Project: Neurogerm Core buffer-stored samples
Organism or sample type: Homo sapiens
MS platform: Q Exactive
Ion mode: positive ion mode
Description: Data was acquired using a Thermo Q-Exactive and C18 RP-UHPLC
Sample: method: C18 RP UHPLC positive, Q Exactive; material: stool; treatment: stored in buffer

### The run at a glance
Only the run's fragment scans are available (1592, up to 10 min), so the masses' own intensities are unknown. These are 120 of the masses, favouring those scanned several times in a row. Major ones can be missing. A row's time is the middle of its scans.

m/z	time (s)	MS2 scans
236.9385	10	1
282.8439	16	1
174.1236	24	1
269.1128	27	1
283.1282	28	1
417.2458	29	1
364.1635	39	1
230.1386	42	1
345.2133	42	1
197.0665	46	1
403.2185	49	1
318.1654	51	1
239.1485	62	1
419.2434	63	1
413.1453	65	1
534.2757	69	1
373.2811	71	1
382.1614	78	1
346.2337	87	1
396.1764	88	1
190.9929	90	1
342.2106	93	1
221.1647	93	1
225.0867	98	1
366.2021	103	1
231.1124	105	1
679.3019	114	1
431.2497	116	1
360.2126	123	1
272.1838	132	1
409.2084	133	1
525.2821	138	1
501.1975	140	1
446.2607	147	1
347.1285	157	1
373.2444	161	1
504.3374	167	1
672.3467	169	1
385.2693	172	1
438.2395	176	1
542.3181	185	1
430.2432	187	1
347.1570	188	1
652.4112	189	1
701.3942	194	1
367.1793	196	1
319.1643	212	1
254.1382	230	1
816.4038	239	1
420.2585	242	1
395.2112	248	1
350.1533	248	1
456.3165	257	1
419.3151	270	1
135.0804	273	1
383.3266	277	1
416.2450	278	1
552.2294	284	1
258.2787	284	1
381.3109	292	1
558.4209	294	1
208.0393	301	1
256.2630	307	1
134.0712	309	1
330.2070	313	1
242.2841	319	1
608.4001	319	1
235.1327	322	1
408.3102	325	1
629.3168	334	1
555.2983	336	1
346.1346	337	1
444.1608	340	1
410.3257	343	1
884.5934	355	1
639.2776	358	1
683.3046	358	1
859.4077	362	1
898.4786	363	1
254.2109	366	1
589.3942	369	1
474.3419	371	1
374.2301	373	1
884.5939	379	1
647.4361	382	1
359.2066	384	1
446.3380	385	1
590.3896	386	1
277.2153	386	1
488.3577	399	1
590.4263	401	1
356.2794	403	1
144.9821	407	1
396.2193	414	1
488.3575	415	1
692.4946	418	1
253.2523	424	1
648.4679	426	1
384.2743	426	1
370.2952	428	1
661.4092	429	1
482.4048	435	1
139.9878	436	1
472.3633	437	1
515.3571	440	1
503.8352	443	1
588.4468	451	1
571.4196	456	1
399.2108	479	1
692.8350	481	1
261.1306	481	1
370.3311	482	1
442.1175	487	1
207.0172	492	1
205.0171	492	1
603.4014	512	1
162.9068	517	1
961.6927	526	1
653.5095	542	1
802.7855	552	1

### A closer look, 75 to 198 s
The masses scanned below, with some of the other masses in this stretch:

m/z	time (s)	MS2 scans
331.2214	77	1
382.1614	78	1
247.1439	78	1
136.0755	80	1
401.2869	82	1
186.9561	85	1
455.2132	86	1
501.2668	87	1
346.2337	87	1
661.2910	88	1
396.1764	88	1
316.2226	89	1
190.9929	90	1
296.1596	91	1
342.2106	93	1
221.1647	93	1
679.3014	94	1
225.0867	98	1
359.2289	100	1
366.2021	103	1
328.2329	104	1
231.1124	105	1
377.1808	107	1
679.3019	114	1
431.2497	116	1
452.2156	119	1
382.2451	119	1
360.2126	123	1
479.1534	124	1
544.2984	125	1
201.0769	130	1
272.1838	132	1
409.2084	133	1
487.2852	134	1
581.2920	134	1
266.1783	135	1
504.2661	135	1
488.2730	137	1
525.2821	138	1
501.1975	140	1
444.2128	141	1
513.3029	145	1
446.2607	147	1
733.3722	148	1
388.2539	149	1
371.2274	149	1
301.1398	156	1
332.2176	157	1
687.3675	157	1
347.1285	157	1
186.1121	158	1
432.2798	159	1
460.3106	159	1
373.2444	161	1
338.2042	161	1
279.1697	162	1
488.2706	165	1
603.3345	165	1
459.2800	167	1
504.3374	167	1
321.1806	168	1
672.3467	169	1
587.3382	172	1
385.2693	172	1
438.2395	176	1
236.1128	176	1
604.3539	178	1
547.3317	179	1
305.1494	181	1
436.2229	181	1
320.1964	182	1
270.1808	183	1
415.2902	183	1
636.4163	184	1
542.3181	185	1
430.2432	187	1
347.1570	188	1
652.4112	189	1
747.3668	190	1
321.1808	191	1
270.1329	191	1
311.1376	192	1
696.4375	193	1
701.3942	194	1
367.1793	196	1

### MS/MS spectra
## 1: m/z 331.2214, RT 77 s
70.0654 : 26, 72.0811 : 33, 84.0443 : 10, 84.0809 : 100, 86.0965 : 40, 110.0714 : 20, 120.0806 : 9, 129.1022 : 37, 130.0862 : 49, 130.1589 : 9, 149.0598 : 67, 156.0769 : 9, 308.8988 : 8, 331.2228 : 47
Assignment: Ion C16H31N2O5+, likely [M+H]+ of C16H30N2O5; structure open. Confidence 0.71.
Fragment ions:
- 70.0654 = C4H8N+
- 72.0811 = C4H10N+
- 84.0443 = C4H6NO+
- 84.0809 = C5H10N+
- 86.0965 = C5H12N+
- 120.0806 = C8H10N+
- 129.1022 = C6H13N2O+
- 130.0862 = C6H12NO2+
- 130.1589 = C8H20N+
- 149.0598 = C9H9O2+
- 331.2228 = C16H31N2O5+ precursor

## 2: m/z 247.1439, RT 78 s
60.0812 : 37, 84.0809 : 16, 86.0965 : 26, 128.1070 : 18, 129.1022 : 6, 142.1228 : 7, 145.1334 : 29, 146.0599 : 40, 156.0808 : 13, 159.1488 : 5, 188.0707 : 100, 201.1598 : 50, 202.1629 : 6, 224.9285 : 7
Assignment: [M]+ of C14H19N2O2; best candidate, uncertain: Hypaphorine, C[N+](C)(C)C(Cc1c[nH]c2ccccc12)C(=O)O. Confidence 0.60.
Fragment ions:
- 60.0812 = C3H10N+
- 84.0809 = C5H10N+
- 86.0965 = C5H12N+
- 128.1070 = C7H14NO+
- 129.1022 = C6H13N2O+
- 142.1228 = C8H16NO+
- 146.0599 = C9H8NO+
- 156.0808 = C11H10N+
- 188.0707 = C11H10NO2+
Possible structures for C14H19N2O2 [M]+ (probability):
- 60% Hypaphorine, C[N+](C)(C)C(Cc1c[nH]c2ccccc12)C(=O)O
- 40% something else

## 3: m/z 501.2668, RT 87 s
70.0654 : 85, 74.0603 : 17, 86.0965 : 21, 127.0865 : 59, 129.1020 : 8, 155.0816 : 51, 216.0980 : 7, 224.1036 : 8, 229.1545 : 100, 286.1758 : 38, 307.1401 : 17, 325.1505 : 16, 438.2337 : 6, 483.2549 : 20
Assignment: Best ion formula, uncertain: C21H37N6O8+. Confidence 0.64.
Fragment ions:
- 70.0654 = C4H8N+
- 74.0603 = C3H8NO+
- 86.0965 = C5H12N+
- 127.0865 = C6H11N2O+
- 129.1020 = C6H13N2O+
- 155.0816 = C7H11N2O2+
- 216.0980 = C8H14N3O4+
- 224.1036 = C10H14N3O3+
- 229.1545 = C11H21N2O3+
- 286.1758 = C13H24N3O4+
- 325.1505 = C14H21N4O5+
- 438.2337 = C20H32N5O6+
- 483.2549 = C21H35N6O7+

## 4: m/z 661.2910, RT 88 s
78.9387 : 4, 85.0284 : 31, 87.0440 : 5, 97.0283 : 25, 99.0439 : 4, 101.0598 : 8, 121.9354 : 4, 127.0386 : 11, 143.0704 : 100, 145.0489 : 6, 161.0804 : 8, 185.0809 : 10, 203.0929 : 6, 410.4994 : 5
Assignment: Ion C27H49O18+, likely [M+H]+ of C27H48O18; structure open. Confidence 0.78.
Fragment ions:
- 85.0284 = C4H5O2+
- 87.0440 = C4H7O2+
- 97.0283 = C5H5O2+
- 99.0439 = C5H7O2+
- 101.0598 = C5H9O2+
- 127.0386 = C6H7O3+
- 143.0704 = C7H11O3+
- 145.0489 = C6H9O4+
- 161.0804 = C7H13O4+
- 185.0809 = C9H13O4+

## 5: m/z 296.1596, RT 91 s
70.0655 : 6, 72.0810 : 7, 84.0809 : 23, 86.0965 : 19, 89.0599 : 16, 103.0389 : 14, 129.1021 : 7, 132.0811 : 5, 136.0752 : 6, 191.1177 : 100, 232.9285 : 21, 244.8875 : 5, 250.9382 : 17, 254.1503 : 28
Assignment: Best ion formula, uncertain: C14H22N3O4+. This scan alone may not settle the call. Confidence 0.68.
Fragment ions:
- 70.0655 = C4H8N+
- 72.0810 = C4H10N+
- 84.0809 = C5H10N+
- 86.0965 = C5H12N+
- 103.0389 = C4H7O3+
- 129.1021 = C6H13N2O+
- 132.0811 = C9H10N+
- 136.0752 = C8H10NO+
- 191.1177 = C11H15N2O+
- 254.1503 = C12H20N3O3+

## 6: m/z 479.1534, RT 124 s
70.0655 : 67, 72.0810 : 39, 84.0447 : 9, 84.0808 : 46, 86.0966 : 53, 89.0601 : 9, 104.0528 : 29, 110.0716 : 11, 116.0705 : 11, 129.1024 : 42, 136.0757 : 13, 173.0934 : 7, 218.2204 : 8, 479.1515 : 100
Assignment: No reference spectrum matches. No confident formula. Low-mass fragments fit 136.0757 C8H10NO+, 129.1024 C6H13N2O+, 116.0705 C5H10NO2+, 89.0601 C4H9O2+, 86.0966 C5H12N+, 84.0808 C5H10N+, 84.0447 C4H6NO+, 72.0810 C4H10N+, 70.0655 C4H8N+.

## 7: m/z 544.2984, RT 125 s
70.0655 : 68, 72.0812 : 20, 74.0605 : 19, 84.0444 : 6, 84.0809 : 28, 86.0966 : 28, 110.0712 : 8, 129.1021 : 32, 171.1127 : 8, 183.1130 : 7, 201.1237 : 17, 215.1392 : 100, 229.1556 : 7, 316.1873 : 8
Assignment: Best ion formula, uncertain: C24H42N5O9+. Confidence 0.74.
Fragment ions:
- 70.0655 = C4H8N+
- 72.0812 = C4H10N+
- 74.0605 = C3H8NO+
- 84.0444 = C4H6NO+
- 84.0809 = C5H10N+
- 86.0966 = C5H12N+
- 110.0712 = C5H8N3+
- 129.1021 = C6H13N2O+
- 171.1127 = C8H15N2O2+
- 183.1130 = C9H15N2O2+
- 201.1237 = C9H17N2O3+
- 215.1392 = C10H19N2O3+
- 229.1556 = C11H21N2O3+
- 316.1873 = C14H26N3O5+

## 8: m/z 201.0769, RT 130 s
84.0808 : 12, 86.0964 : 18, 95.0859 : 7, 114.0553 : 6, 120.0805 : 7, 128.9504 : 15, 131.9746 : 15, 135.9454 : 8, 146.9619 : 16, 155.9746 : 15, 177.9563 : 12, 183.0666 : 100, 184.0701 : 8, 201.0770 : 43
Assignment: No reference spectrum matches. Ranked ion formulas (unconfirmed): C10H9N4O+ 0.11. Mass differences fit H2O to 183.0666. Low-mass fragments fit 120.0805 C8H10N+, 95.0859 C7H11+, 86.0964 C5H12N+, 84.0808 C5H10N+.

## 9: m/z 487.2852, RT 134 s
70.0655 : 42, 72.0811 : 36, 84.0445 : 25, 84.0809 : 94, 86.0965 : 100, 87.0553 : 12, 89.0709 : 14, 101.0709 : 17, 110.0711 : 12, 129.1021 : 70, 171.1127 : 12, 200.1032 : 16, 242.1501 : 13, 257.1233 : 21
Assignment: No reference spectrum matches. No confident formula. Low-mass fragments fit 171.1127 C8H15N2O2+, 129.1021 C6H13N2O+, 110.0711 C5H8N3+, 101.0709 C4H9N2O+, 89.0709 C3H9N2O+, 87.0553 C3H7N2O+, 86.0965 C5H12N+, 84.0809 C5H10N+, 84.0445 C4H6NO+, 72.0811 C4H10N+, 70.0655 C4H8N+.

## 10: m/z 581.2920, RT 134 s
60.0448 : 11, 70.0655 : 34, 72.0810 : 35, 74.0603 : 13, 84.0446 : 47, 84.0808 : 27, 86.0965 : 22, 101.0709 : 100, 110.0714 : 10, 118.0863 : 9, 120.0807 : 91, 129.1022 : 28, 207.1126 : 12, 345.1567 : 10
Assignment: Best ion formula, uncertain: C24H42N6NaO9+. Another ion of the same compound would help confirm this. Confidence 0.56.
Fragment ions:
- 60.0448 = C2H6NO+
- 70.0655 = C4H8N+
- 72.0810 = C4H10N+
- 74.0603 = C3H8NO+
- 84.0446 = C4H6NO+
- 84.0808 = C5H10N+
- 86.0965 = C5H12N+
- 101.0709 = C4H9N2O+
- 110.0714 = C5H8N3+
- 118.0863 = C5H12NO2+
- 120.0807 = C8H10N+
- 129.1022 = C6H13N2O+
- 207.1126 = C11H15N2O2+

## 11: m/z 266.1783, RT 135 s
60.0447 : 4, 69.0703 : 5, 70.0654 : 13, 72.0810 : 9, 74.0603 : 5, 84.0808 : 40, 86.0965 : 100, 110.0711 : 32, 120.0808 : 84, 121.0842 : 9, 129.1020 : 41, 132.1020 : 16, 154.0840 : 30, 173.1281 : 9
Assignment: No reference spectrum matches. No confident formula. Low-mass fragments fit 132.1020 C6H14NO2+, 86.0965 C5H12N+, 74.0603 C3H8NO+, 72.0810 C4H10N+.

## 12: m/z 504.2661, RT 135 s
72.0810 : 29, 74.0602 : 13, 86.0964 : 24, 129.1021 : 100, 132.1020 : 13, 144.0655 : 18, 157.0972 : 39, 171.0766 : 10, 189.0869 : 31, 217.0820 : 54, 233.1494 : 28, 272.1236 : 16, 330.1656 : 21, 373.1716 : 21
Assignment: Best ion formula, uncertain: C21H38N5O9+. Confidence 0.87.
Fragment ions:
- 72.0810 = C4H10N+
- 74.0602 = C3H8NO+
- 86.0964 = C5H12N+
- 129.1021 = C6H13N2O+
- 132.1020 = C6H14NO2+
- 144.0655 = C6H10NO3+
- 157.0972 = C7H13N2O2+
- 171.0766 = C7H11N2O3+
- 189.0869 = C7H13N2O4+
- 217.0820 = C8H13N2O5+
- 233.1494 = C10H21N2O4+
- 272.1236 = C11H18N3O5+
- 330.1656 = C14H24N3O6+
- 373.1716 = C15H25N4O7+
Possible structures for C21H37N5O9 [M+H]+ (probability):
- 7% CC(C)CC(NC(=O)C(CCC(=O)O)NC(=O)C(CC(=O)O)NC(=O)C(N)CCCCN)C(=O)O
- 3% CC(C)CC(NC(=O)C(CCC(=O)O)NC(=O)C(CO)NC(=O)C(NC(=O)CN)C(C)C)C(=O)O (in silico)
- 3% CCC(C)C(NC(=O)C(NC(=O)CN)C(C)C)C(=O)NC(CCC(=O)O)C(=O)NC(CO)C(=O)O (in silico)
- 87% something else

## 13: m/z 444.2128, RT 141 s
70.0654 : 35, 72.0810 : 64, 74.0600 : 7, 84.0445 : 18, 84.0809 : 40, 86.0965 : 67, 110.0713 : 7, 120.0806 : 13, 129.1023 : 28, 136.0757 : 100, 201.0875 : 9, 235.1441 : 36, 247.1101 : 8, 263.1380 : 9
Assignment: [M+H]+ of C23H29N3O6; a weak lead is Val-Tyr-Tyr, CC(C)C(N)C(=O)NC(Cc1ccc(O)cc1)C(=O)NC(Cc1ccc(O)cc1)C(=O)O or something close to it. Confidence 0.54. Likely class: Polypeptides.
Fragment ions:
- 70.0654 = C4H8N+
- 72.0810 = C4H10N+
- 74.0600 = C3H8NO+
- 84.0445 = C4H6NO+
- 84.0809 = C5H10N+
- 86.0965 = C5H12N+
- 110.0713 = C5H8N3+
- 120.0806 = C8H10N+
- 129.1023 = C6H13N2O+
- 136.0757 = C8H10NO+
- 201.0875 = C8H13N2O4+
- 235.1441 = C13H19N2O2+
- 263.1380 = C14H19N2O3+

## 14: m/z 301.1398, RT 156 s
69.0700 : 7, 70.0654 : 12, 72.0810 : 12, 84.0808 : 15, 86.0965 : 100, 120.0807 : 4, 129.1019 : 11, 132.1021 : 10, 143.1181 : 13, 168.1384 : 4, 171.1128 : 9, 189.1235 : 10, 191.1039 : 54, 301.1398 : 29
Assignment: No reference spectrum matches. No confident formula. Low-mass fragments fit 171.1128 C8H15N2O2+, 143.1181 C7H15N2O+, 132.1021 C6H14NO2+, 86.0965 C5H12N+, 84.0808 C5H10N+, 72.0810 C4H10N+, 70.0654 C4H8N+, 69.0700 C5H9+.

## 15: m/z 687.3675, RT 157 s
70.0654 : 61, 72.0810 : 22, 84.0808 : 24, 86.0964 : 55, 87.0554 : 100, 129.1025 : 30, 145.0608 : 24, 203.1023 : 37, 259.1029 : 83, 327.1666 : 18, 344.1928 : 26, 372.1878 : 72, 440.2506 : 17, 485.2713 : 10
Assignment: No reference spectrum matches. No confident formula. Low-mass fragments fit 145.0608 C5H9N2O3+, 129.1025 C6H13N2O+, 87.0554 C3H7N2O+, 86.0964 C5H12N+, 84.0808 C5H10N+, 72.0810 C4H10N+, 70.0654 C4H8N+.

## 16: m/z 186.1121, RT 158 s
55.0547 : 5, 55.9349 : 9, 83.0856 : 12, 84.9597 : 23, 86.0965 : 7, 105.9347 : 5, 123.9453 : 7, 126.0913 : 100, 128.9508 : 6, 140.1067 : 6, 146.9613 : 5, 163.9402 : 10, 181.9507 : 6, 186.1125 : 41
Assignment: Ion C9H16NO3+, likely [M+H]+ of C9H15NO3; structure open. This scan alone may not settle the call. Confidence 0.72.
Fragment ions:
- 55.0547 = C4H7+
- 83.0856 = C6H11+
- 86.0965 = C5H12N+
- 126.0913 = C7H12NO+
- 140.1067 = C8H14NO+
- 186.1125 = C9H16NO3+ precursor

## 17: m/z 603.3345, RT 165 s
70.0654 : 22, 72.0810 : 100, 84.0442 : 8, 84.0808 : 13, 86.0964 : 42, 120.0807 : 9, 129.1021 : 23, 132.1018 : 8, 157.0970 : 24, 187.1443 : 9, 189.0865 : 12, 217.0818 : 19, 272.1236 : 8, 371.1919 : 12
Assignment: Best ion formula, uncertain: C26H47N6O10+. Another ion of the same compound would help confirm this. Confidence 0.63.
Fragment ions:
- 70.0654 = C4H8N+
- 72.0810 = C4H10N+
- 84.0442 = C4H6NO+
- 84.0808 = C5H10N+
- 86.0964 = C5H12N+
- 120.0807 = C8H10N+
- 129.1021 = C6H13N2O+
- 132.1018 = C6H14NO2+
- 157.0970 = C7H13N2O2+
- 187.1443 = C9H19N2O2+
- 189.0865 = C7H13N2O4+
- 217.0818 = C8H13N2O5+
- 272.1236 = C11H18N3O5+

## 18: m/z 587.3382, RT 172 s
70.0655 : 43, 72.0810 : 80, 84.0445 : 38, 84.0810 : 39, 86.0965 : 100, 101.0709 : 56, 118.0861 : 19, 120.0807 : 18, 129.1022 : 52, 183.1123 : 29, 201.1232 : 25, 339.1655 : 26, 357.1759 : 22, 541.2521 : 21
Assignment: Ion C26H47N6O9+, likely [M+H]+ of C26H46N6O9; structure open. Confidence 0.79.
Fragment ions:
- 70.0655 = C4H8N+
- 72.0810 = C4H10N+
- 84.0445 = C4H6NO+
- 84.0810 = C5H10N+
- 86.0965 = C5H12N+
- 101.0709 = C4H9N2O+
- 118.0861 = C5H12NO2+
- 120.0807 = C8H10N+
- 129.1022 = C6H13N2O+
- 183.1123 = C9H15N2O2+
- 201.1232 = C9H17N2O3+
- 357.1759 = C15H25N4O6+

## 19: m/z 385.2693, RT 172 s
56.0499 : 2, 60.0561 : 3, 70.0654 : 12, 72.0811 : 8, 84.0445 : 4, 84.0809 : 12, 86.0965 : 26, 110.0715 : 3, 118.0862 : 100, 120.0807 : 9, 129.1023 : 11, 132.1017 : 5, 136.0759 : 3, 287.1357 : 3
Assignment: Best ion formula, uncertain: C20H37N2O5+. Confidence 0.61.
Fragment ions:
- 70.0654 = C4H8N+
- 72.0811 = C4H10N+
- 84.0445 = C4H6NO+
- 84.0809 = C5H10N+
- 86.0965 = C5H12N+
- 118.0862 = C5H12NO2+
- 120.0807 = C8H10N+
- 129.1023 = C6H13N2O+
- 132.1017 = C6H14NO2+

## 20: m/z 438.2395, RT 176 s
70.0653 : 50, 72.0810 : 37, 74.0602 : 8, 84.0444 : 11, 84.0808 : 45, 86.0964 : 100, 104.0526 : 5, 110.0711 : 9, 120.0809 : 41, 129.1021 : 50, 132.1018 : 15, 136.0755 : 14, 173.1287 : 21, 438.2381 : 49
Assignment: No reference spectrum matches. No confident formula. Low-mass fragments fit 173.1287 C8H17N2O2+, 136.0755 C8H10NO+, 132.1018 C6H14NO2+, 129.1021 C6H13N2O+, 120.0809 C8H10N+, 110.0711 C5H8N3+, 86.0964 C5H12N+, 84.0808 C5H10N+, 84.0444 C4H6NO+, 74.0602 C3H8NO+, 72.0810 C4H10N+, 70.0653 C4H8N+.

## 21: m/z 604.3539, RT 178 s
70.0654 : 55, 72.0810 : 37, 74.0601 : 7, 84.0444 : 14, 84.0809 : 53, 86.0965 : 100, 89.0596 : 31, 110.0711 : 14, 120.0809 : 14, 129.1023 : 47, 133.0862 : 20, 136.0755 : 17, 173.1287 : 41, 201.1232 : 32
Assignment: Composition C26H54NO14+; not identified further. This scan alone may not settle the call. Confidence 0.94.
Fragment ions:
- 89.0596 = C4H9O2+
- 133.0862 = C6H13O3+

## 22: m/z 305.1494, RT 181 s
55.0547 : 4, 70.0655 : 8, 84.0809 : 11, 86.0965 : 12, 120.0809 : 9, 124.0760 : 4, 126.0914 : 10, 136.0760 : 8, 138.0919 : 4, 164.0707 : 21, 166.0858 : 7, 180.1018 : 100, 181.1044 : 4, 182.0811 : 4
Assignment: Best ion formula, uncertain: C16H21N2O4+. Confidence 0.73.
Fragment ions:
- 55.0547 = C4H7+
- 70.0655 = C4H8N+
- 84.0809 = C5H10N+
- 86.0965 = C5H12N+
- 120.0809 = C8H10N+
- 124.0760 = C7H10NO+
- 126.0914 = C7H12NO+
- 136.0760 = C8H10NO+
- 164.0707 = C9H10NO2+
- 166.0858 = C9H12NO2+
- 180.1018 = C10H14NO2+

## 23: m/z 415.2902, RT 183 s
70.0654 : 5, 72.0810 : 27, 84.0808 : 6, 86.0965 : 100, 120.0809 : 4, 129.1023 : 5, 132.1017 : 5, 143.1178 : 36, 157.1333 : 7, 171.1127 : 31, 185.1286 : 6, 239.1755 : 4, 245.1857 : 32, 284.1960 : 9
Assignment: [M+H]+ of C20H38N4O5; a weak lead is CC(C)CC(NC(=O)C(CC(C)C)NC(=O)C(NC(=O)C(C)N)C(C)C)C(=O)O or something close to it. Confidence 0.51. Likely class: Polypeptides.
Fragment ions:
- 70.0654 = C4H8N+
- 72.0810 = C4H10N+
- 84.0808 = C5H10N+
- 86.0965 = C5H12N+
- 129.1023 = C6H13N2O+
- 132.1017 = C6H14NO2+
- 143.1178 = C7H15N2O+
- 157.1333 = C8H17N2O+
- 171.1127 = C8H15N2O2+
- 185.1286 = C9H17N2O2+
- 245.1857 = C12H25N2O3+
- 284.1960 = C14H26N3O3+

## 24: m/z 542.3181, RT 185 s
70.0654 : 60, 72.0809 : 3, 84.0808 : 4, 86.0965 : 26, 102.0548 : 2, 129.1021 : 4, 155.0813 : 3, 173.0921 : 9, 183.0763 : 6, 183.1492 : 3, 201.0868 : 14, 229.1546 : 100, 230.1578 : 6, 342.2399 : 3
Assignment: Best ion formula, uncertain: C25H44N5O8+. Confidence 0.90.
Fragment ions:
- 70.0654 = C4H8N+
- 86.0965 = C5H12N+
- 173.0921 = C7H13N2O3+
- 183.0763 = C8H11N2O3+
- 201.0868 = C8H13N2O4+
- 229.1546 = C11H21N2O3+

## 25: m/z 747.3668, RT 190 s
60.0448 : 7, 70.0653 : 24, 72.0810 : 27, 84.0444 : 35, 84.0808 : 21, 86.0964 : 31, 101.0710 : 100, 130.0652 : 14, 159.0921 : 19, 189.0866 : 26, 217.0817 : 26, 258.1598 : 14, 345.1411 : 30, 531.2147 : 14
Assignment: Best ion formula, uncertain: C34H51N8O11+. Confidence 0.58.
Fragment ions:
- 60.0448 = C2H6NO+
- 70.0653 = C4H8N+
- 72.0810 = C4H10N+
- 84.0444 = C4H6NO+
- 84.0808 = C5H10N+
- 86.0964 = C5H12N+
- 101.0710 = C4H9N2O+
- 130.0652 = C9H8N+
- 159.0921 = C10H11N2+
- 189.0866 = C7H13N2O4+
- 217.0817 = C8H13N2O5+
- 258.1598 = C15H20N3O+
- 531.2147 = C19H31N8O10+
Possible structures for C34H50N8O11 [M+H]+ (probability):
- 21% CC(C)C(N)C(=O)NC(CCC(N)=O)C(=O)NC(CC(=O)O)C(=O)NC(C(=O)NC(Cc1c[nH]c2ccccc12)C(=O)NC(C(=O)O)C(C)C)C(C)O
- 79% something else

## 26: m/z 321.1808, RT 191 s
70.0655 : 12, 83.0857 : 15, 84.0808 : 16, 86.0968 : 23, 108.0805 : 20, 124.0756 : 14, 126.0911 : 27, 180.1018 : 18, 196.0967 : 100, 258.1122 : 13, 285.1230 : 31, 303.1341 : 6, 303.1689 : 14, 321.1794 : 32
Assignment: Best ion formula, uncertain: C17H25N2O4+. This scan alone may not settle the call. Confidence 0.79.
Fragment ions:
- 70.0655 = C4H8N+
- 83.0857 = C6H11+
- 84.0808 = C5H10N+
- 86.0968 = C5H12N+
- 108.0805 = C7H10N+
- 124.0756 = C7H10NO+
- 126.0911 = C7H12NO+
- 180.1018 = C10H14NO2+
- 196.0967 = C10H14NO3+
- 258.1122 = C15H16NO3+
- 303.1689 = C17H23N2O3+
- 321.1794 = C17H25N2O4+ precursor

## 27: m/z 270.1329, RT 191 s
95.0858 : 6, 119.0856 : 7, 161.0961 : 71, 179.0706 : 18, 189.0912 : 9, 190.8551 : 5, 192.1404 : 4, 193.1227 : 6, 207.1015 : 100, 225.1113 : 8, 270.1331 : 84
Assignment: Ion C13H20NO5+, likely [M+NH4]+ of C13H16O5; structure open. Confidence 0.84.
Fragment ions:
- 95.0858 = C7H11+
- 119.0856 = C9H11+
- 161.0961 = C11H13O+
- 179.0706 = C10H11O3+
- 189.0912 = C12H13O2+
- 193.1227 = C12H17O2+
- 207.1015 = C12H15O3+
- 225.1113 = C12H17O4+
- 270.1331 = C13H20NO5+ precursor

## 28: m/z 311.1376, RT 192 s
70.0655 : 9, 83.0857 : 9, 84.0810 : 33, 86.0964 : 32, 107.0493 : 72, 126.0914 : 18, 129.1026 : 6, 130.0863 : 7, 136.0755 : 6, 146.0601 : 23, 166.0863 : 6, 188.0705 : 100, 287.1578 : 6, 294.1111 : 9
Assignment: [M+H]+ of C18H18N2O3; a weak lead is O=C(O)C(Cc1c[nH]c2ccccc12)NCc1ccccc1O or something close to it. Confidence 0.67.
Fragment ions:
- 70.0655 = C4H8N+
- 83.0857 = C6H11+
- 84.0810 = C5H10N+
- 86.0964 = C5H12N+
- 107.0493 = C7H7O+
- 126.0914 = C7H12NO+
- 129.1026 = C6H13N2O+
- 130.0863 = C6H12NO2+
- 136.0755 = C8H10NO+
- 146.0601 = C9H8NO+
- 166.0863 = C9H12NO2+
- 188.0705 = C11H10NO2+
- 294.1111 = C18H16NO3+

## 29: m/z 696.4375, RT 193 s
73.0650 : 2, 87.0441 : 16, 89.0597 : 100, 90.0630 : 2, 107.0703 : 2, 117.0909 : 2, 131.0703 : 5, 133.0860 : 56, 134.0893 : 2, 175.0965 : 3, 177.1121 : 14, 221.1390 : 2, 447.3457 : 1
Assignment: Likely HO-PEG15-OH, OCCOCCOCCOCCOCCOCCOCCOCCOCCOCCOCCOCCOCCOCCOCCO (C30H62O16, [M+NH4]+). Confidence 0.89. Likely class: Organooxygen compounds.
Fragment ions:
- 87.0441 = C4H7O2+
- 89.0597 = C4H9O2+ (*CCOCCO)
- 131.0703 = C6H11O3+
- 133.0860 = C6H13O3+ (*CCOCCOCCO)
- 177.1121 = C8H17O4+ (*CCOCCOCCOCCO)
Possible structures for C30H62O16 [M+NH4]+ (probability):
- 89% HO-PEG15-OH, OCCOCCOCCOCCOCCOCCOCCOCCOCCOCCOCCOCCOCCOCCOCCO
- 11% something else

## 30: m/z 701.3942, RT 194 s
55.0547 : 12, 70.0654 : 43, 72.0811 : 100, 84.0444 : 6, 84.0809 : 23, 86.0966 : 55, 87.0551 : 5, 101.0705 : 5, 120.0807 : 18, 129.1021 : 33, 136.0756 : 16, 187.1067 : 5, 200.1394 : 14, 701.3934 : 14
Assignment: Elutes with scan 29, and together they fit one molecule, C30H62O16, as [M+NH4]+ there and [M+Na]+ here. Going by this scan only: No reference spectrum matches. No confident formula. Low-mass fragments fit 136.0756 C8H10NO+, 129.1021 C6H13N2O+, 120.0807 C8H10N+, 86.0966 C5H12N+, 84.0809 C5H10N+, 84.0444 C4H6NO+, 72.0811 C4H10N+, 70.0654 C4H8N+, 55.0547 C4H7+.

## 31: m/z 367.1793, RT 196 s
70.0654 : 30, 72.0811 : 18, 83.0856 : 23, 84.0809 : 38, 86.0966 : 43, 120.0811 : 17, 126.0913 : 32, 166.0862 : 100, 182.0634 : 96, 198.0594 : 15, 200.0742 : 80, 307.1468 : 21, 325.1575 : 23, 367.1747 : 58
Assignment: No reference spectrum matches. Ranked ion formulas (unconfirmed): C17H27N4O3S+ 0.25. Low-mass fragments fit 126.0913 C7H12NO+, 120.0811 C8H10N+, 86.0966 C5H12N+, 84.0809 C5H10N+, 83.0856 C6H11+, 72.0811 C4H10N+, 70.0654 C4H8N+.

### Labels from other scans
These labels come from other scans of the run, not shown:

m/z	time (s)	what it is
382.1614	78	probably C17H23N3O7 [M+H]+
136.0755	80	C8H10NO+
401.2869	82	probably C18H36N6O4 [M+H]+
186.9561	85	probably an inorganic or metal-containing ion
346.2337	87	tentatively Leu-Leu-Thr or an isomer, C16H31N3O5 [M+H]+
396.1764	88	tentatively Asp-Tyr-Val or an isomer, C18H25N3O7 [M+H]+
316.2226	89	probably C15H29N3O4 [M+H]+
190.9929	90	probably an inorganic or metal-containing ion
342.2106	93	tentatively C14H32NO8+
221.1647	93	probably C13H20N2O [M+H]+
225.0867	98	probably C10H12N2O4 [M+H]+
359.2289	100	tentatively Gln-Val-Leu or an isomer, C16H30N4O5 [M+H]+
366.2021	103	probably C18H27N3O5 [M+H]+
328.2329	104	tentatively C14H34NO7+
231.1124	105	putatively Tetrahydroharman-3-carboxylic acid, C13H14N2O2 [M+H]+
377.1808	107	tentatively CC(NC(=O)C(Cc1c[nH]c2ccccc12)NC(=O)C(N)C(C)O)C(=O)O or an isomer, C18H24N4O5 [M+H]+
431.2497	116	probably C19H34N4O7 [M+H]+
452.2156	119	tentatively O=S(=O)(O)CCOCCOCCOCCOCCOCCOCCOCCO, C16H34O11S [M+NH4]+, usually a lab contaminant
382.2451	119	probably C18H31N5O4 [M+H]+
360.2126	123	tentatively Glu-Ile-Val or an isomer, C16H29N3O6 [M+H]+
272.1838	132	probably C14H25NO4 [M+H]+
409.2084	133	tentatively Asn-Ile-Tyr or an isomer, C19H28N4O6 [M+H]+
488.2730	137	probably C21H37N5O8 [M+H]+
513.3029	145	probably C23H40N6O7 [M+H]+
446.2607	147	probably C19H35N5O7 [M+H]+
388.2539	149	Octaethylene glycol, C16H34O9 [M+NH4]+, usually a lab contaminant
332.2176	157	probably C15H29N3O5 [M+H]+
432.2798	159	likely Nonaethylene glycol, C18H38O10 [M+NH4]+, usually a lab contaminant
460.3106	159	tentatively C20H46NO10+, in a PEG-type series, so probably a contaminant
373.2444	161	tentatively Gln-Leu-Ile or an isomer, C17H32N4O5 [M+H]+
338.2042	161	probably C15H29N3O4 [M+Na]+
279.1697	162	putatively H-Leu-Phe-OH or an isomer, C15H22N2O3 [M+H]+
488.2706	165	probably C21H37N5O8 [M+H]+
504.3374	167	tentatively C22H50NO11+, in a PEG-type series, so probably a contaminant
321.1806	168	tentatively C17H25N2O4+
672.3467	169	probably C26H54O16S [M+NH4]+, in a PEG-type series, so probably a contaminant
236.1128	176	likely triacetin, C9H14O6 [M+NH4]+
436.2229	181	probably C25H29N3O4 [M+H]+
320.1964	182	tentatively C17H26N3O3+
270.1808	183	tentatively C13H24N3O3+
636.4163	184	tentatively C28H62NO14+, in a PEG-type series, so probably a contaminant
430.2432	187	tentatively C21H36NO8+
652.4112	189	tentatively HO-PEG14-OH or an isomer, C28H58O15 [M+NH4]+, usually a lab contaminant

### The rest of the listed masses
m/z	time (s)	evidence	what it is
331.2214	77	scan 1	probably C16H30N2O5 [M+H]+
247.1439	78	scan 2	tentatively Hypaphorine, C14H19N2O2 [M]+
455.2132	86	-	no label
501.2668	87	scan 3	tentatively C21H37N6O8+
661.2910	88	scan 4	probably C27H48O18 [M+H]+
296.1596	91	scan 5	tentatively C14H22N3O4+
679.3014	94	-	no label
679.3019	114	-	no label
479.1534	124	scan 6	no label
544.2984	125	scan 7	tentatively C24H42N5O9+
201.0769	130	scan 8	no label
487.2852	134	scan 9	no label
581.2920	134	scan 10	tentatively C24H42N6NaO9+
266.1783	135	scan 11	no label
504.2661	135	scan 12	tentatively C21H38N5O9+
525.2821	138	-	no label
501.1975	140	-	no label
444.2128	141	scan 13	tentatively Val-Tyr-Tyr or an isomer, C23H29N3O6 [M+H]+
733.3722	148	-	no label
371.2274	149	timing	probably [M+H]+ of the molecule that gives 388.2539 (Octaethylene glycol), usually a lab contaminant
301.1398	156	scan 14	no label
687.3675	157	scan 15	no label
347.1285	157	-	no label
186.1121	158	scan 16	probably C9H15NO3 [M+H]+
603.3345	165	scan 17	tentatively C26H47N6O10+
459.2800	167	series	probably an ethoxylated polymer, in a series 44.026 Da apart in neutral mass
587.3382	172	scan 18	probably C26H46N6O9 [M+H]+
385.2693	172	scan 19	tentatively C20H37N2O5+
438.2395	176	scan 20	no label
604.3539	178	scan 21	probably C26H54NO14+
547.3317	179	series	probably an ethoxylated polymer, in a series 44.026 Da apart in neutral mass
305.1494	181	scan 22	tentatively C16H21N2O4+
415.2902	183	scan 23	tentatively CC(C)CC(NC(=O)C(CC(C)C)NC(=O)C(NC(=O)C(C)N)C(C)C)C(=O)O or an isomer, C20H38N4O5 [M+H]+
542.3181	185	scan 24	tentatively C25H44N5O8+
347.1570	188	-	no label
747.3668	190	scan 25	tentatively C34H51N8O11+
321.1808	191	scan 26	tentatively C17H25N2O4+
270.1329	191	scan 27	probably C13H16O5 [M+NH4]+
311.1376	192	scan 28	tentatively O=C(O)C(Cc1c[nH]c2ccccc12)NCc1ccccc1O or an isomer, C18H18N2O3 [M+H]+
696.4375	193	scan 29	likely HO-PEG15-OH, C30H62O16 [M+NH4]+, usually a lab contaminant
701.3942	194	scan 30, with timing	probably [M+Na]+ of the molecule that gives 696.4375 (likely HO-PEG15-OH), usually a lab contaminant
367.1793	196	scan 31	no label

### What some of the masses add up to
- At 149 s, 2 masses probably come from one molecule, Octaethylene glycol (C16H34O9), usually a lab contaminant: 388.2539 [M+NH4]+ and 371.2274 [M+H]+.
- At 193 s, 2 masses probably come from one molecule, likely HO-PEG15-OH (C30H62O16), usually a lab contaminant: 696.4375 [M+NH4]+ and 701.3942 [M+Na]+.